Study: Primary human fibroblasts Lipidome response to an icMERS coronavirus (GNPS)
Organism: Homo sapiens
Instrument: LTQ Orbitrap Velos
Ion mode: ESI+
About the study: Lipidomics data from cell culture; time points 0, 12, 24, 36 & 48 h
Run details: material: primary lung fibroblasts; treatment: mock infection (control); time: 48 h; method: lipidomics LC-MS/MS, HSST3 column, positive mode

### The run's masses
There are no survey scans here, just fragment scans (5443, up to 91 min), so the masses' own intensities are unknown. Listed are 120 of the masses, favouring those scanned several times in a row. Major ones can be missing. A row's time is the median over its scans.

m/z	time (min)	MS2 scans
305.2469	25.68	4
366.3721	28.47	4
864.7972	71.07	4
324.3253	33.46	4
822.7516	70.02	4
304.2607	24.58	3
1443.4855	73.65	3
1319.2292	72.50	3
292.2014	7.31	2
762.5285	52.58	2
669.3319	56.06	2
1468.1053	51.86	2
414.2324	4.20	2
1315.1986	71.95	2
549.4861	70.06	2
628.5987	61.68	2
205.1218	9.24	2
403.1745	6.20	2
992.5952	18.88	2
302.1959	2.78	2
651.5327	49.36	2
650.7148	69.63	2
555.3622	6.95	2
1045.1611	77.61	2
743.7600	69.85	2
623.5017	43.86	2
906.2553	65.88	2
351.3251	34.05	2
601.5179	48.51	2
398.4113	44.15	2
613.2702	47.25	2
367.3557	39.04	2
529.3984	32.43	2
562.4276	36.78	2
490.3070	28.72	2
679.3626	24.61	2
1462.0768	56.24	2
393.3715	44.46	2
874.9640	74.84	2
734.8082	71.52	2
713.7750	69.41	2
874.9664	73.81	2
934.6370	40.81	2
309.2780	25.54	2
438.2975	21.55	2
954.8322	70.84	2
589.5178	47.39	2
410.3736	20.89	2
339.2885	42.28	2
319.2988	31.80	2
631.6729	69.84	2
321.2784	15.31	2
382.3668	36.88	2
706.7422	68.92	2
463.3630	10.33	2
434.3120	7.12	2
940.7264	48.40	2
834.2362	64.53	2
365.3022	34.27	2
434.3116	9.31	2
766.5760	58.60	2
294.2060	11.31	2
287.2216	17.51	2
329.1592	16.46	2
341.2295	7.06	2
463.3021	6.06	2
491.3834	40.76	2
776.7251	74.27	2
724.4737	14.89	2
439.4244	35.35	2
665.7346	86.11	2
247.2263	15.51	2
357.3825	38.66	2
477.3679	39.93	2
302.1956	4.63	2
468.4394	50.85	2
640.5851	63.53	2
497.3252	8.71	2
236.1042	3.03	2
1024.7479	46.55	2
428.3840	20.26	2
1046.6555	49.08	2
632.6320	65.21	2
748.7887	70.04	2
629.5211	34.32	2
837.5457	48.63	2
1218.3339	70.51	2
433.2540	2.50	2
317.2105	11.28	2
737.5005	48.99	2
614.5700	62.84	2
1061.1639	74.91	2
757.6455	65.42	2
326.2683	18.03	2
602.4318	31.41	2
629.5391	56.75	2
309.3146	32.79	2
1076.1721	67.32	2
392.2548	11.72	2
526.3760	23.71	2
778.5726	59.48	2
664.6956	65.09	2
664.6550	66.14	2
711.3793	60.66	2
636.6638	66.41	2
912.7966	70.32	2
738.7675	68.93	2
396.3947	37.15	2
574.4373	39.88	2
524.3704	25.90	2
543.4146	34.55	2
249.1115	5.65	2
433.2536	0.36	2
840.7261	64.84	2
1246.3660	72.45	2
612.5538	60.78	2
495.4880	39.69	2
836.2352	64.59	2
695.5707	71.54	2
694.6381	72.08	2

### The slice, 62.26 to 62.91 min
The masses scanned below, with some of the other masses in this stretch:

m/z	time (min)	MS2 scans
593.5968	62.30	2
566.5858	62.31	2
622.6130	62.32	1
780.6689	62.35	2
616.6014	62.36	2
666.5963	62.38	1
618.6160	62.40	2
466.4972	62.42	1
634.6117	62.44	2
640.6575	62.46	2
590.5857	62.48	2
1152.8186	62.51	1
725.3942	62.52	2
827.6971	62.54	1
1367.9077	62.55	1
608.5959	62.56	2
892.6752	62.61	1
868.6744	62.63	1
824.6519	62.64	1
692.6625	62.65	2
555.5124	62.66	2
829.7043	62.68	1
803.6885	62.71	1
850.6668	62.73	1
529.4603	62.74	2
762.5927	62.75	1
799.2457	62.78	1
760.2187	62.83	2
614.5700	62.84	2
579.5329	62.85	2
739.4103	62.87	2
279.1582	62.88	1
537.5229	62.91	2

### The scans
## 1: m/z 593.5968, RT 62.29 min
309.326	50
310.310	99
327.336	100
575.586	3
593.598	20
Ion C38H77N2O2+, likely [M+H]+ of C38H76N2O2; structure open. (p = 1.00).
Possible structures for C38H76N2O2 [M+H]+ (probability): CCCCCCCCCCCCCCCCCC(=O)NCCNC(=O)CCCCCCCCCCCCCCCCC: 0.52; other: 0.48
Annotated peaks: 593.598 C38H77N2O2+ (precursor); 327.336 C20H43N2O+; 310.310 C20H40NO+; 309.326 C20H41N2+

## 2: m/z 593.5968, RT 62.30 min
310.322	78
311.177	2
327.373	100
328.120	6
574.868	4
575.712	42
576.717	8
Best ion formula, uncertain: C38H77N2O2+. (p = 0.63).
Annotated peaks: 327.373 C21H47N2+

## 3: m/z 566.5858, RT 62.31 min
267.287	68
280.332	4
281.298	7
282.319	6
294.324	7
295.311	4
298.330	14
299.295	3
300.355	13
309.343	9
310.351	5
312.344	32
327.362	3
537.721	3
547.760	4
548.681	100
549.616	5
Ion formula C37H76NO2+; adduct and structure open. A better scan would help confirm this. Much of the strong signal is not assigned to this ion.

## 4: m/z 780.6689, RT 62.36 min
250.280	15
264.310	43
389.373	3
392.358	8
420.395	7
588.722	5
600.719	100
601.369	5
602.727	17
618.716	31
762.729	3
Ion formula C47H90NO7+; adduct and structure open. A better scan would help confirm this. Much of the strong signal is not assigned to this ion.

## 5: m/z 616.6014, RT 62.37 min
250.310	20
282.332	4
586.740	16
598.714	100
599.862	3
Ion formula C41H78NO2+; adduct and structure open. A better scan would help confirm this. Much of the strong signal is not assigned to this ion.

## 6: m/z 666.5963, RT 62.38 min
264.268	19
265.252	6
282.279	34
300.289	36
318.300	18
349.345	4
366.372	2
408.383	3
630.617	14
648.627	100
Best ion formula, uncertain: C41H80NO5+.

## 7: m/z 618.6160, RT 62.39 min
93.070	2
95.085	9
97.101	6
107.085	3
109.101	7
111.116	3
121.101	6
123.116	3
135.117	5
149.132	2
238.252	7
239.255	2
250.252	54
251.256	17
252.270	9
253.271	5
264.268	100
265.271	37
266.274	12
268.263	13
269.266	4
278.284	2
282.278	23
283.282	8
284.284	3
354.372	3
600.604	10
Fragments are those of a ceramide. Mass fits Cer 41:1;O2, C41H81NO3, as [M+H-H2O]+.
Annotated peaks: 600.604 C41H78NO+ (loss of H2O); 282.278 C18H36NO+; 268.263 C17H34NO+; 264.268 C18H34N+; 250.252 C17H32N+; 238.252 C16H32N+; 135.117 C10H15+; 121.101 C9H13+; 109.101 C8H13+; 97.101 C7H13+; 95.085 C7H11+

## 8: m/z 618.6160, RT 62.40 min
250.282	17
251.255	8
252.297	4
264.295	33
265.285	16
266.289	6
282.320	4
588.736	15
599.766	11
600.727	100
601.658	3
Best ion formula, uncertain: C41H80NO2+. A better scan would help confirm this. Much of the strong signal is not assigned to this ion.

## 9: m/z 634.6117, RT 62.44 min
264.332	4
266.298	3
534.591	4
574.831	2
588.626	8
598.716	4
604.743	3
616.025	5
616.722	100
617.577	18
Reads as inorganic or metal-containing ion. (p = 0.80)

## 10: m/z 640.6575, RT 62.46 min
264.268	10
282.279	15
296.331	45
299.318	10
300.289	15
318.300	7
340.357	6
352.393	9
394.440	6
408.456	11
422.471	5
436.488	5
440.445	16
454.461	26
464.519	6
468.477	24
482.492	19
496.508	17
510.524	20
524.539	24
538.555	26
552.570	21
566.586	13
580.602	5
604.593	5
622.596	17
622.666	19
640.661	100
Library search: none. Candidate ion formulas, none certain: C41H86NO3+, score 0.25.

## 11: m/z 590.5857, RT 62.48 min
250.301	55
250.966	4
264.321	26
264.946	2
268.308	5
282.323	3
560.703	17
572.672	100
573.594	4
Best ion formula, uncertain: C39H76NO2+. Much of the strong signal is not assigned to this ion.

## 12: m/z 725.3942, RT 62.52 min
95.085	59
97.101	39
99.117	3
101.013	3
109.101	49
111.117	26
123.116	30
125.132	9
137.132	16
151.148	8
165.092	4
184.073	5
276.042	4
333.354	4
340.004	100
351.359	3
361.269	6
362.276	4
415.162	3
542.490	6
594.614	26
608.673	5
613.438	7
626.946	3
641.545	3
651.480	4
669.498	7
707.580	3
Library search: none. No confident formula. Small ions: 151.148 C11H19+, 137.132 C10H17+, 125.132 C9H17+, 123.116 C9H15+, 111.117 C8H15+, 109.101 C8H13+, 97.101 C7H13+, 95.085 C7H11+.

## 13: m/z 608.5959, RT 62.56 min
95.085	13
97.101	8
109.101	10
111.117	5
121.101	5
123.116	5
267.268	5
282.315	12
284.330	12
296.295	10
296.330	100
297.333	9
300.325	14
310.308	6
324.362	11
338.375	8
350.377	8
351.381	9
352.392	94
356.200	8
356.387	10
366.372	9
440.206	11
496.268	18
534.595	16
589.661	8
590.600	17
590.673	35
Likely the lipid Cer 39:1;O2 (C39H77NO3, [M+H]+). (p = 0.74).
Annotated peaks: 534.595 C37H76N+ (loss of C2H2O3); 366.372 C24H48NO+; 356.387 C23H50NO+; 352.392 C24H50N+; 350.377 C24H48N+; 324.362 C22H46N+; 300.325 C19H42NO+; 296.330 C20H42N+; 296.295 C19H38NO+; 284.330 C19H42N+; 282.315 C19H40N+; 267.268 C18H35O+; 123.116 C9H15+; 121.101 C9H13+; 111.117 C8H15+; 109.101 C8H13+; 97.101 C7H13+; 95.085 C7H11+

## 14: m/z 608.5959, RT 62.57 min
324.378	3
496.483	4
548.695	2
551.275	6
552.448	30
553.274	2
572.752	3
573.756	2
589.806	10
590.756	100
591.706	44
Best ion formula, uncertain: C39H78NO3+. A better scan would help confirm this.

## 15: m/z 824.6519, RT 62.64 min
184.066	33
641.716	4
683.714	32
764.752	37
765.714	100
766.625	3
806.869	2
Best ion formula, uncertain: C48H91NO7P+. A better scan would help confirm this. Much of the strong signal is not assigned to this ion.

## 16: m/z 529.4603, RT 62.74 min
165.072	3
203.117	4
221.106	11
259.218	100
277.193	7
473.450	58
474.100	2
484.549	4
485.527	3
Ion formula C35H61O3+; adduct and structure open. A better scan would help confirm this. Much of the strong signal is not assigned to this ion.

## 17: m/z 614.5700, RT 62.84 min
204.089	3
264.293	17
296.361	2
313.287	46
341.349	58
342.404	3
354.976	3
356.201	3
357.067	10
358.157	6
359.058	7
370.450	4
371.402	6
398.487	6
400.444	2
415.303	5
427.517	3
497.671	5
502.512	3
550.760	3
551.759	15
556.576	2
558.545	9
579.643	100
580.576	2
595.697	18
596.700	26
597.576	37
Best ion formula, uncertain: C37H76NO5+. A better scan would help confirm this. Much of the strong signal is not assigned to this ion.

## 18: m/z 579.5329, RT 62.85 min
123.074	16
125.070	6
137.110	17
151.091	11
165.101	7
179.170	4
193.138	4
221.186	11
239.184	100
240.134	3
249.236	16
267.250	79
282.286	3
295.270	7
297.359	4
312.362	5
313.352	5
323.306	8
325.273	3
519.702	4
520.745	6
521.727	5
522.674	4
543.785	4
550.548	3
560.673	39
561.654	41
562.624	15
Ion formula C37H71O4+; adduct and structure open. A better scan would help confirm this.

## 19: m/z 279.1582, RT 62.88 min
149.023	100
Tentatively Dibutyl phthalate, CCCCOC(=O)c1ccccc1C(=O)OCCCC or a related isomer (C16H22O4, [M+H]+). (p = 0.52).
Annotated peaks: 149.023 C8H5O3+ (loss of C8H18O)

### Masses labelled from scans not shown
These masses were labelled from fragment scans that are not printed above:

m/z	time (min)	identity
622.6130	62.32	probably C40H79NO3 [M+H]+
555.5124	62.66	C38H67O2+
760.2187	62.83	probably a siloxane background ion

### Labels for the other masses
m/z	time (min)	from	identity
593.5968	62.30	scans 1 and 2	probably C38H76N2O2 [M+H]+
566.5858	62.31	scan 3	probably C37H76NO2+ (the spectrum may be mixed)
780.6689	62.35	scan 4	probably C47H90NO7+ (the spectrum may be mixed)
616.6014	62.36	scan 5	probably C41H78NO2+ (the spectrum may be mixed)
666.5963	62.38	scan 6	tentatively C41H80NO5+
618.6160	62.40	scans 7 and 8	Cer 41:1;O2, C41H81NO3 [M+H-H2O]+
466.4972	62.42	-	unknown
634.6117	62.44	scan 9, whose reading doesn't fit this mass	unknown
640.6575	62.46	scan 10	unknown
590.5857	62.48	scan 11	tentatively C39H76NO2+ (the spectrum may be mixed)
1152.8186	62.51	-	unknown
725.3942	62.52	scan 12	unknown
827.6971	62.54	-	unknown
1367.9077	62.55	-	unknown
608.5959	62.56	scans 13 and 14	likely Cer 39:1;O2, C39H77NO3 [M+H]+
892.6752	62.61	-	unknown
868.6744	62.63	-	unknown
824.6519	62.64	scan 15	tentatively C48H91NO7P+ (the spectrum may be mixed)
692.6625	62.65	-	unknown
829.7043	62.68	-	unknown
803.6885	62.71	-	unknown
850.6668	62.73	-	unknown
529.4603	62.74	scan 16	probably C35H61O3+ (the spectrum may be mixed)
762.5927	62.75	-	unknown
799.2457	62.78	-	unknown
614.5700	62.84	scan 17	tentatively C37H76NO5+ (the spectrum may be mixed)
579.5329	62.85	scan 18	probably C37H71O4+
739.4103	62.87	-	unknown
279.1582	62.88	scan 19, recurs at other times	tentatively Dibutyl phthalate or an isomer, C16H22O4 [M+H]+, usually a lab contaminant (perhaps background, or a peak's tail)
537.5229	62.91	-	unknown